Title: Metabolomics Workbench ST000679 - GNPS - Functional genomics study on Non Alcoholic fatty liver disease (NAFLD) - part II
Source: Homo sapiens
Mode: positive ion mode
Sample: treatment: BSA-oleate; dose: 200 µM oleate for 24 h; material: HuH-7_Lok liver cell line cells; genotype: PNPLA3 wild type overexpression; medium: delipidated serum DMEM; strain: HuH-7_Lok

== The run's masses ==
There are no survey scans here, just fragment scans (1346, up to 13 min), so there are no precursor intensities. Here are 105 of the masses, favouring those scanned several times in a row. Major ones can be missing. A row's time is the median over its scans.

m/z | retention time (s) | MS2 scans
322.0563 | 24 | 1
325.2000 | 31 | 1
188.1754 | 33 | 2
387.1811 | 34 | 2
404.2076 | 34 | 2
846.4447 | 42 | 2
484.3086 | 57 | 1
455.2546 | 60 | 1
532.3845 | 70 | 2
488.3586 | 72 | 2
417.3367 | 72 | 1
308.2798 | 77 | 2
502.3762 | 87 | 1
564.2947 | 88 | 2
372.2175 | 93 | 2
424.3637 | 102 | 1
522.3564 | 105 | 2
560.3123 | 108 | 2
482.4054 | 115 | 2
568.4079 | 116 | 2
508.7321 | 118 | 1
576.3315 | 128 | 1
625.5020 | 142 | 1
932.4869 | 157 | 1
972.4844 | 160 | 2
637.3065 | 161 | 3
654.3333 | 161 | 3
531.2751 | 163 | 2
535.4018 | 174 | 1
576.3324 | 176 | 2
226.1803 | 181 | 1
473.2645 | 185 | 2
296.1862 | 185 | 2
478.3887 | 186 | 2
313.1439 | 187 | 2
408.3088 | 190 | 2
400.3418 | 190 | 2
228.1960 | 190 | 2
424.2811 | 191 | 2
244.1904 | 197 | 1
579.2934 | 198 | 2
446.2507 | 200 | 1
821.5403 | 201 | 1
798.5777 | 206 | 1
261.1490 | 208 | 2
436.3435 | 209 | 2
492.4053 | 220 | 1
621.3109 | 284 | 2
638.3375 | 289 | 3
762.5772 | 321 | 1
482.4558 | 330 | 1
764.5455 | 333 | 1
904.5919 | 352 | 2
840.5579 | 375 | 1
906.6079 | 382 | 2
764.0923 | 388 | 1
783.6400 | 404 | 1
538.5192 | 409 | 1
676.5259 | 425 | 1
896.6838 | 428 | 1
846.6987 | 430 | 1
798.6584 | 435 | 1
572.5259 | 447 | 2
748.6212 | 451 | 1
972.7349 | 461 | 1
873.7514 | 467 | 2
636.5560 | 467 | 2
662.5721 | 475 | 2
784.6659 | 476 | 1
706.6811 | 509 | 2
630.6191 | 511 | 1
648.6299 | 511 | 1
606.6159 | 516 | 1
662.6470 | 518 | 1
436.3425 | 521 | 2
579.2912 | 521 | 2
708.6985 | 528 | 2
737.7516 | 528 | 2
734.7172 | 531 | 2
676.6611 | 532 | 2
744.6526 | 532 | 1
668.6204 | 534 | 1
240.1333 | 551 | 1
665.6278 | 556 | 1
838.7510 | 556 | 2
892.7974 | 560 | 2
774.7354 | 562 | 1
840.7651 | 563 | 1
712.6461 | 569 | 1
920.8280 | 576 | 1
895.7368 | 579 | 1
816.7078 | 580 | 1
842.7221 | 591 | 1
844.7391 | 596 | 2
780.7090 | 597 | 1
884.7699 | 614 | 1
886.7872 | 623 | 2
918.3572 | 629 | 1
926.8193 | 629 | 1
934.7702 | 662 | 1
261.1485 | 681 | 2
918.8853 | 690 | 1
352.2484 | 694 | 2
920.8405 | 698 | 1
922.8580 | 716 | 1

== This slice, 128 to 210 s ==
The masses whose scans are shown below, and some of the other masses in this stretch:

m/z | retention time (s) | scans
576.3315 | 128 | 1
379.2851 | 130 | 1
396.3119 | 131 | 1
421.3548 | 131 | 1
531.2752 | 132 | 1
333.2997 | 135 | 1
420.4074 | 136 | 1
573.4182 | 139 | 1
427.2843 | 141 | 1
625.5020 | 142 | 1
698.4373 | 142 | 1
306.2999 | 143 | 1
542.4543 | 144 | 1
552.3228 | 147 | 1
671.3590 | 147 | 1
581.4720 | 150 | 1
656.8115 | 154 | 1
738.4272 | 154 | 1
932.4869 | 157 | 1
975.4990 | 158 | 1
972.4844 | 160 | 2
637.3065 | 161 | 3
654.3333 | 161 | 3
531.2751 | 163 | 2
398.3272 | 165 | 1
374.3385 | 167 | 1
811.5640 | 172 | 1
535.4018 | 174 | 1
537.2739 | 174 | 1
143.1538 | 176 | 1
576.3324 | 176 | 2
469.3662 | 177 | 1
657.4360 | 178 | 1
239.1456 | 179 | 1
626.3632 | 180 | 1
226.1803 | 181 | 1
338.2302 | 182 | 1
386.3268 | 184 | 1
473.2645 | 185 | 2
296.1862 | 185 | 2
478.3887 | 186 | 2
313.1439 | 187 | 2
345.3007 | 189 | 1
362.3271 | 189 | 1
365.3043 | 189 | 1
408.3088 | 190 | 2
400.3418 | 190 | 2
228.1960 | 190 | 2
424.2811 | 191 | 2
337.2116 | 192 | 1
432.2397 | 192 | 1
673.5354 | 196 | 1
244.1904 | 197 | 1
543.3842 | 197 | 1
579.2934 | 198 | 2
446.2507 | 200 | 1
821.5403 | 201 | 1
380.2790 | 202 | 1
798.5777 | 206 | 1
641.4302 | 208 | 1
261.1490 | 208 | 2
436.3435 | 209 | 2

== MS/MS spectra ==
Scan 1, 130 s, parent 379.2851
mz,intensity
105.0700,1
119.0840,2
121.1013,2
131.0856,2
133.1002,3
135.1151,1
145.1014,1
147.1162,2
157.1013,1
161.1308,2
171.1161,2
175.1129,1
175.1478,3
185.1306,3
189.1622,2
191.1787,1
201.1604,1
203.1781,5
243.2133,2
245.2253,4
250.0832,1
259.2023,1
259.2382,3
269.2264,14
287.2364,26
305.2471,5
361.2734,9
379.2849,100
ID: Ion formula C23H39O4+; adduct and structure open.
Peaks: 379.2849 C23H39O4+ precursor; 361.2734 C23H37O3+ (H2O lost); 305.2471 C20H33O2+ (C3H6O2 lost); 287.2364 C20H31O+ (C3H8O3 lost); 269.2264 C20H29+; 245.2253 C18H29+; 191.1787 C14H23+; 175.1478 C13H19+; 171.1161 C13H15+; 157.1013 C12H13+; 147.1162 C11H15+; 145.1014 C11H13+; 133.1002 C10H13+; 131.0856 C10H11+; 121.1013 C9H13+; 105.0700 C8H9+

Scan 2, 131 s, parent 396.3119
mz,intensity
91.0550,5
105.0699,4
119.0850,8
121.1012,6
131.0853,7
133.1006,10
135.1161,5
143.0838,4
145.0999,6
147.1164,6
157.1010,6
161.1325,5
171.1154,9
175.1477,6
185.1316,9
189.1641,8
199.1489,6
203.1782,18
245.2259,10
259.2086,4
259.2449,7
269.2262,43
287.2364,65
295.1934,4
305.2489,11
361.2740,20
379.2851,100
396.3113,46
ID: Ion formula C23H42NO4+; adduct and structure open. Class: Glycerolipids.
Peaks: 396.3113 C23H42NO4+ precursor; 379.2851 C23H39O4+ (NH3 lost); 361.2740 C23H37O3+ (H2O + NH3 lost); 305.2489 C20H33O2+ (C3H9NO2 lost); 287.2364 C20H31O+; 269.2262 C20H29+; 245.2259 C18H29+; 203.1782 C15H23+; 199.1489 C15H19+; 189.1641 C14H21+; 185.1316 C14H17+; 175.1477 C13H19+; 161.1325 C12H17+; 157.1010 C12H13+; 147.1164 C11H15+; 135.1161 C10H15+; 133.1006 C10H13+; 131.0853 C10H11+; 121.1012 C9H13+; 119.0850 C9H11+; 105.0699 C8H9+; 91.0550 C7H7+

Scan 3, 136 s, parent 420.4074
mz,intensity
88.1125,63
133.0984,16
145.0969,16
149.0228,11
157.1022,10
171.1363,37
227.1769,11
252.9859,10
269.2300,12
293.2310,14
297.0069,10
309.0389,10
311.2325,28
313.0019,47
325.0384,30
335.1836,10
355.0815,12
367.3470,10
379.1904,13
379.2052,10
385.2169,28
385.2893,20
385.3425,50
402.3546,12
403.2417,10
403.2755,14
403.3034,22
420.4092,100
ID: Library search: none. No formula scored well. By mass alone: 145.0969 C6H13N2O2+, 88.1125 C5H14N+.

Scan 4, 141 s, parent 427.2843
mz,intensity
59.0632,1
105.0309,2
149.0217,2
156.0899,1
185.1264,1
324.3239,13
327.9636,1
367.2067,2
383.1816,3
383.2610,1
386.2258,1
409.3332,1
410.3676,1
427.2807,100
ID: Ion formula probably C25H40NaO4+. This ion alone may not settle the call.

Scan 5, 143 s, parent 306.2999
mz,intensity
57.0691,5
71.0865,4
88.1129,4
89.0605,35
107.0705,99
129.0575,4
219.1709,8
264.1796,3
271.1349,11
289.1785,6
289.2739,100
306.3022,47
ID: C17H40NO3+; most likely C17H36O3 as [M+NH4]+. No structure assigned.
Peaks: 306.3022 C17H40NO3+ precursor; 289.2739 C17H37O3+ (NH3 lost); 107.0705 C4H11O3+; 71.0865 C5H11+; 57.0691 C4H9+
Ranked candidates for C17H36O3 [M+NH4]+: 44% 2-(2-tridecoxyethoxy)ethanol, CCCCCCCCCCCCCOCCOCCO; 3% 2-[2-(11-methyldodecoxy)ethoxy]ethanol, CC(C)CCCCCCCCCCOCCOCCO; 53% something else

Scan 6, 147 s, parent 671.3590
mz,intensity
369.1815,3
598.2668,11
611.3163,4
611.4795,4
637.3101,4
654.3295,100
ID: Ion formula probably C33H57N2O8P2+. This ion alone may not settle the call.
Peaks: 654.3295 C33H54NO8P2+ (NH3 lost); 598.2668 C29H46NO8P2+ (C4H11N lost)

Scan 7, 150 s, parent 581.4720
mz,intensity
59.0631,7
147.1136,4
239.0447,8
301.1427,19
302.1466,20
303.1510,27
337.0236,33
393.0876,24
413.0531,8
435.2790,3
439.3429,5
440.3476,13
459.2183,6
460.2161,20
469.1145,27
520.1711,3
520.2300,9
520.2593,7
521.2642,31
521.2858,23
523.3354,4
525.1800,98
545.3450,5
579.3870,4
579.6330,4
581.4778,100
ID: Ion formula probably C30H65N2O8+. This ion alone may not settle the call.

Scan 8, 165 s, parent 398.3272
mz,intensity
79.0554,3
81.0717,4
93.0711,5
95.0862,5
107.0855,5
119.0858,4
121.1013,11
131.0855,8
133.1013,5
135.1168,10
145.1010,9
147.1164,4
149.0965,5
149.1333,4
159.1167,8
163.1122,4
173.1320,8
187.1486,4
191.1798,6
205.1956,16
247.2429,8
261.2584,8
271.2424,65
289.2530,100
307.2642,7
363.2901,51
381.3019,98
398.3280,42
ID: Ion formula C23H44NO4+; adduct and structure open.
Peaks: 398.3280 C23H44NO4+ precursor; 381.3019 C23H41O4+ (NH3 lost); 363.2901 C23H39O3+ (H2O + NH3 lost); 307.2642 C20H35O2+ (C3H9NO2 lost); 289.2530 C20H33O+; 271.2424 C20H31+; 261.2584 C19H33+; 247.2429 C18H31+; 205.1956 C15H25+; 191.1798 C14H23+; 187.1486 C14H19+; 173.1320 C13H17+; 159.1167 C12H15+; 149.1333 C11H17+; 149.0965 C10H13O+; 145.1010 C11H13+; 135.1168 C10H15+; 133.1013 C10H13+; 131.0855 C10H11+; 121.1013 C9H13+; 119.0858 C9H11+; 107.0855 C8H11+; 95.0862 C7H11+

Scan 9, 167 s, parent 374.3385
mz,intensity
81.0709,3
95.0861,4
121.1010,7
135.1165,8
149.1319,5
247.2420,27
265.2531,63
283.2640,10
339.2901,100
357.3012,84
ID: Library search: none. No formula scored well. By mass alone: 135.1165 C10H15+, 121.1010 C9H13+.

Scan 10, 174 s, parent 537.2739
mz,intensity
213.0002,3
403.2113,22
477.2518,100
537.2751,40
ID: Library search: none. Tentative formulas, best first: C25H45O10S+ 0.88; C26H41N4O6S+ 0.08. Top candidate: [M+H]+ of C25H44O10S. If C25H45O10S+: fragment formulas: 477.2518 C23H41O8S+, 403.2113 C23H31O6+. Losses from the precursor: C2H4O2 to 477.2518.

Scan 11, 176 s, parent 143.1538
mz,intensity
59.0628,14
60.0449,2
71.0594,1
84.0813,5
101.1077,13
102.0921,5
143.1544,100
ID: C8H19N2+; most likely C8H18N2 as [M+H]+. No structure assigned.

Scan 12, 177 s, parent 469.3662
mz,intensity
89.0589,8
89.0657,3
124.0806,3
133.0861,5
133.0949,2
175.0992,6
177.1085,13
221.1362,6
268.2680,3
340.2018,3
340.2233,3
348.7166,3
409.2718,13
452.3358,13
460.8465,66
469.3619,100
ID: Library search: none. No formula scored well. By mass alone: 133.0861 C6H13O3+, 89.0589 C4H9O2+.

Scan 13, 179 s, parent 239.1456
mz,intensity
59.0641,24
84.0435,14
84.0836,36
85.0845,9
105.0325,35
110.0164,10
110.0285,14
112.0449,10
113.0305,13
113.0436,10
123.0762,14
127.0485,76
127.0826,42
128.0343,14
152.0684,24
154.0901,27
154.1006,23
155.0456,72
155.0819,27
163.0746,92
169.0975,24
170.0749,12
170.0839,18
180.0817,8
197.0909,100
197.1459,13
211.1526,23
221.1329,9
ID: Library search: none. No formula scored well. By mass alone: 84.0435 C4H6NO+.

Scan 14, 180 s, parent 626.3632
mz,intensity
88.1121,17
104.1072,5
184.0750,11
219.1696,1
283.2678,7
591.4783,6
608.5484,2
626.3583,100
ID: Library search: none. No formula scored well. By mass alone: 104.1072 C5H14NO+, 88.1121 C5H14N+. Possible markers: 104.1072 (choline).

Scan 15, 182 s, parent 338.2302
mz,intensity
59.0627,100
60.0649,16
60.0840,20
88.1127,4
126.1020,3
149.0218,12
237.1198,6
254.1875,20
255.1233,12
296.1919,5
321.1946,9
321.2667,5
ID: Ion formula probably C17H33NNaO4+. This ion alone may not settle the call.

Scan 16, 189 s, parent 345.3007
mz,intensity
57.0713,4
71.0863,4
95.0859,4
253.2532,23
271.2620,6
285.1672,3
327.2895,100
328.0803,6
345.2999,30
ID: Ion formula C20H41O4+; adduct and structure open.
Peaks: 345.2999 C20H41O4+ precursor; 327.2895 C20H39O3+ (H2O lost); 271.2620 C17H35O2+ (C3H6O2 lost); 253.2532 C17H33O+ (C3H8O3 lost); 95.0859 C7H11+; 71.0863 C5H11+

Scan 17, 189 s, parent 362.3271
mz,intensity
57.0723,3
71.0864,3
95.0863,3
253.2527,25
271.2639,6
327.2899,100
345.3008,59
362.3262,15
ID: Probably MG 17:0, C20H40O4, as [M+NH4]+.
Peaks: 362.3262 C20H44NO4+ precursor; 345.3008 C20H41O4+ (NH3 lost); 327.2899 C20H39O3+ (H2O + NH3 lost); 271.2639 C17H35O2+ (C3H9NO2 lost); 253.2527 C17H33O+

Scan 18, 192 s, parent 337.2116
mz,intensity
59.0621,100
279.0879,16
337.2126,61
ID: Ion formula probably C18H29N2O4+. This ion alone may not settle the call. Some main peaks are unassigned, so the spectrum may be mixed.

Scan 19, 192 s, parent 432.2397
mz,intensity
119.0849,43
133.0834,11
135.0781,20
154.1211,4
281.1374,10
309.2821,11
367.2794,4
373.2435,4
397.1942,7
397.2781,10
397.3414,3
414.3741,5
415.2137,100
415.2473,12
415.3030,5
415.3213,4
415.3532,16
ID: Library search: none. No formula scored well. Losses from the precursor: NH3 to 415.2137. By mass alone: 119.0849 C9H11+.

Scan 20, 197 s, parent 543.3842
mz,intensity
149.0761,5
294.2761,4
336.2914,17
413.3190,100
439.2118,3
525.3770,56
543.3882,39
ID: C29H55N2O5S+; most likely C29H54N2O5S as [M+H]+. No structure assigned.
Peaks: 543.3882 C29H55N2O5S+ precursor; 413.3190 C23H45N2O2S+; 336.2914 C21H38NO2+
Ranked candidates for C29H54N2O5S [M+H]+: 17% CCCCCCCCC=CCCCCCCCC(=O)SCCNC(=O)CCNC(=O)C(O)C(C)(C)CO (in silico); 83% something else

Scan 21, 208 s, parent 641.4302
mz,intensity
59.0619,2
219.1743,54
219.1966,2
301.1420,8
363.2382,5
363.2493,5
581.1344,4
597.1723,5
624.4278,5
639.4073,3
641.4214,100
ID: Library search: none. Tentative formulas, best first: C34H62N2O7P+ 0.10.

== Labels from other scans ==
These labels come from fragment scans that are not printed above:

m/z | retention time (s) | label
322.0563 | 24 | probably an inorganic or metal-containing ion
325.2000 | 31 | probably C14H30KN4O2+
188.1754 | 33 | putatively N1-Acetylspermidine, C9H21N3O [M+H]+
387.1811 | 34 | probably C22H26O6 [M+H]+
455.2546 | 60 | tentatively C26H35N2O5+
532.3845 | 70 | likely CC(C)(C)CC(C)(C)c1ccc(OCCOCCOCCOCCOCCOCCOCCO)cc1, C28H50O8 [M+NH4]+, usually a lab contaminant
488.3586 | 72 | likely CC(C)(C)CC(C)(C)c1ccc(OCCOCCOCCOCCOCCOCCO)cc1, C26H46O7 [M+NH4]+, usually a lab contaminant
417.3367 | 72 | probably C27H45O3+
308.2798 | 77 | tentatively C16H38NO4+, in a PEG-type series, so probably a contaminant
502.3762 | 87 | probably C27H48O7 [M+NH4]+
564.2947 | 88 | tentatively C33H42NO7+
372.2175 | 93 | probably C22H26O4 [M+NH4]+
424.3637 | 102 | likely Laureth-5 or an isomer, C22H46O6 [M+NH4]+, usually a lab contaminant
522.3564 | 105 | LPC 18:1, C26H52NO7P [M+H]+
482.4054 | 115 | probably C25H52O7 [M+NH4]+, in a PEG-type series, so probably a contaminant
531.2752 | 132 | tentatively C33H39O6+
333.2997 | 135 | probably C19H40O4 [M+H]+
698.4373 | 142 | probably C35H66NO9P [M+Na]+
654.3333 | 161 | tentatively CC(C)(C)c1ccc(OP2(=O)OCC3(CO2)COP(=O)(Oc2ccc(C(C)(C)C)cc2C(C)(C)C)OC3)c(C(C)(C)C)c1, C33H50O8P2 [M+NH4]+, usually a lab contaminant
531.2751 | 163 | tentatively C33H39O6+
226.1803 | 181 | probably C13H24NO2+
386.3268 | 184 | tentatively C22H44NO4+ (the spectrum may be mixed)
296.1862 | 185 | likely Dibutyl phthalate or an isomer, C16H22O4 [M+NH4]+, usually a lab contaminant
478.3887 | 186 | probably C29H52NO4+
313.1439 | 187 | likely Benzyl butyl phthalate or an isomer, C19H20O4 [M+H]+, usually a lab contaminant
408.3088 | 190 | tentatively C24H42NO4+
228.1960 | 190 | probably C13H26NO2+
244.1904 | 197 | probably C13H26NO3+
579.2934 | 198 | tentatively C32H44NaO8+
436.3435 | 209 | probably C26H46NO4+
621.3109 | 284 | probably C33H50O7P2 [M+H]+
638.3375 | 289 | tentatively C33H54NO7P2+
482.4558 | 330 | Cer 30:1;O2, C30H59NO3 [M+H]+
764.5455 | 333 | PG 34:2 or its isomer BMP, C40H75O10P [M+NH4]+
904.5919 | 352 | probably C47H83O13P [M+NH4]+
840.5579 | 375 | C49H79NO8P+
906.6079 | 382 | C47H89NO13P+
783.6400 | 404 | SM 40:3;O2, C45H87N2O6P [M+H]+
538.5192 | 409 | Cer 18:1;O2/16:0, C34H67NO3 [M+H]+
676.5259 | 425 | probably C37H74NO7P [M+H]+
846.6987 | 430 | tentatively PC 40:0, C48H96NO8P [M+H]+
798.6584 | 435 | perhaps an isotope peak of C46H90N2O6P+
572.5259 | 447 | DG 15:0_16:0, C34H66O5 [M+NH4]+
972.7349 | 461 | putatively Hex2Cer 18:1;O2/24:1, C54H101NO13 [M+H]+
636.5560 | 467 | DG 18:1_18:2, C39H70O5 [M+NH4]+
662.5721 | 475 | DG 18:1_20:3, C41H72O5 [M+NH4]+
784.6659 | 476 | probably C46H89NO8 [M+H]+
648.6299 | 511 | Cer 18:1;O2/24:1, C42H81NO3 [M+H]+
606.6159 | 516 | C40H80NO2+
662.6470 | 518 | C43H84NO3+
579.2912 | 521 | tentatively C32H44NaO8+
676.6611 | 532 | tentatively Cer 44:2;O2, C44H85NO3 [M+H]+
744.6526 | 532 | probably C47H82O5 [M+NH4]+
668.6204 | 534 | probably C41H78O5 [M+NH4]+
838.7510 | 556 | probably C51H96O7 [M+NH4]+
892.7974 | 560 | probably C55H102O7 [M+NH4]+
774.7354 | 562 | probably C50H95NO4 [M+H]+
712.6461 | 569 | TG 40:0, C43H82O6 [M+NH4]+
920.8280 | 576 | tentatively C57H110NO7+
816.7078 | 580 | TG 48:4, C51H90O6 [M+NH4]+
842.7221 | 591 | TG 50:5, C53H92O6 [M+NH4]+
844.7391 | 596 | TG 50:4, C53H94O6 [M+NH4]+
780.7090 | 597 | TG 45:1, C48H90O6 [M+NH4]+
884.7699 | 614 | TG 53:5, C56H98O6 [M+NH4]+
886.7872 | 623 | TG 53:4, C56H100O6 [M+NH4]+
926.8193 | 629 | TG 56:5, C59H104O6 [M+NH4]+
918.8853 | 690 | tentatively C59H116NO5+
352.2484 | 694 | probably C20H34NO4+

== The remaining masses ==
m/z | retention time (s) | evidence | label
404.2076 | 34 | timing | probably [M+NH4]+ of the molecule that gives 387.1811 (C22H26O6)
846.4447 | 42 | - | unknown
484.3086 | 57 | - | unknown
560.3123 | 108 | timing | probably [M+K]+ of the molecule that gives 522.3564 (LPC 18:1)
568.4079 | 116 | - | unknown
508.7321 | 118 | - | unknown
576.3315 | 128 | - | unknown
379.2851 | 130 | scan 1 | C23H39O4+
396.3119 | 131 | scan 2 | C23H42NO4+
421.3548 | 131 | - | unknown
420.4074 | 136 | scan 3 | unknown
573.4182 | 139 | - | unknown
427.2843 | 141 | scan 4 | tentatively C25H40NaO4+
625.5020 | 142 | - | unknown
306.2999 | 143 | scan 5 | probably C17H36O3 [M+NH4]+, in a PEG-type series, so probably a contaminant
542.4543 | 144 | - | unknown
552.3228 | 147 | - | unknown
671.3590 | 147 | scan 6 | tentatively C33H57N2O8P2+
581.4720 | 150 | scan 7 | tentatively C30H65N2O8+
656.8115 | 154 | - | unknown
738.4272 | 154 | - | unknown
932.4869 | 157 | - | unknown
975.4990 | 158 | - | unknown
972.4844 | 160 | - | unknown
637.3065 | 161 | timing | probably [M+H]+ of the molecule that gives 654.3333 (C33H50O8P2), usually a lab contaminant
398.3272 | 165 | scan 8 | C23H44NO4+
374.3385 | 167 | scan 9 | unknown
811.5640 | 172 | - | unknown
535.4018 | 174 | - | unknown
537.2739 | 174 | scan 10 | unknown
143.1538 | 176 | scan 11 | probably C8H18N2 [M+H]+
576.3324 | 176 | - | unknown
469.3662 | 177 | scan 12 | unknown
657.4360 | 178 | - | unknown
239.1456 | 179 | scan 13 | unknown
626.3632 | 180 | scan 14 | unknown
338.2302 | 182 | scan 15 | tentatively C17H33NNaO4+
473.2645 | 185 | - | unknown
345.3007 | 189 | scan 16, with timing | probably [M+H]+ of the molecule that gives 362.3271 (likely MG 17:0)
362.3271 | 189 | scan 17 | likely MG 17:0, C20H40O4 [M+NH4]+
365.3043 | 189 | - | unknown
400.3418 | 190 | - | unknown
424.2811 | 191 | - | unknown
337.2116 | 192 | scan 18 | tentatively C18H29N2O4+ (the spectrum may be mixed)
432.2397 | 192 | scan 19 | unknown
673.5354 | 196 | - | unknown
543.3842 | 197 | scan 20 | probably C29H54N2O5S [M+H]+
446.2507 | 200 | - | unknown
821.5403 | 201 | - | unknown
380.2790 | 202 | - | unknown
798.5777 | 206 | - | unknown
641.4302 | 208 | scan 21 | unknown
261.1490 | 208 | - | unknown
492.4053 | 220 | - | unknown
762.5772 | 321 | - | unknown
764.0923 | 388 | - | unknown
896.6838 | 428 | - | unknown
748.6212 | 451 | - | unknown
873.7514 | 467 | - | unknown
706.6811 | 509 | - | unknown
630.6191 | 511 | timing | probably [M+H-H2O]+ of the molecule that gives 648.6299 (Cer 18:1;O2/24:1)
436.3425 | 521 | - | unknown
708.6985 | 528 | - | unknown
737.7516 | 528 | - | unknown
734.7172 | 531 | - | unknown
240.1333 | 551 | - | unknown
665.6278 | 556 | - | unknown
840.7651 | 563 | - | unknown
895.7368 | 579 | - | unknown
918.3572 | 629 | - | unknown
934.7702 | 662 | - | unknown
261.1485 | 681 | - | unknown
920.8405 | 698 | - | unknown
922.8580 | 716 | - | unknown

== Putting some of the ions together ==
- At 34 s, 2 masses probably come from one molecule, C22H26O6: 387.1811 [M+H]+ and 404.2076 [M+NH4]+.
- At 105 s, 2 masses probably come from one molecule, LPC 18:1 (C26H52NO7P): 522.3564 [M+H]+ and 560.3123 [M+K]+.
- At 161 s, 2 masses probably come from one molecule, tentatively CC(C)(C)c1ccc(OP2(=O)OCC3(CO2)COP(=O)(Oc2ccc(C(C)(C)C)cc2C(C)(C)C)OC3)c(C(C)(C)C)c1 (C33H50O8P2), usually a lab contaminant: 654.3333 [M+NH4]+ and 637.3065 [M+H]+.
- At 189 s, 2 masses probably come from one molecule, likely MG 17:0 (C20H40O4): 362.3271 [M+NH4]+ and 345.3007 [M+H]+.
- At 511 s, 2 masses probably come from one molecule, Cer 18:1;O2/24:1 (C42H81NO3): 648.6299 [M+H]+ and 630.6191 [M+H-H2O]+.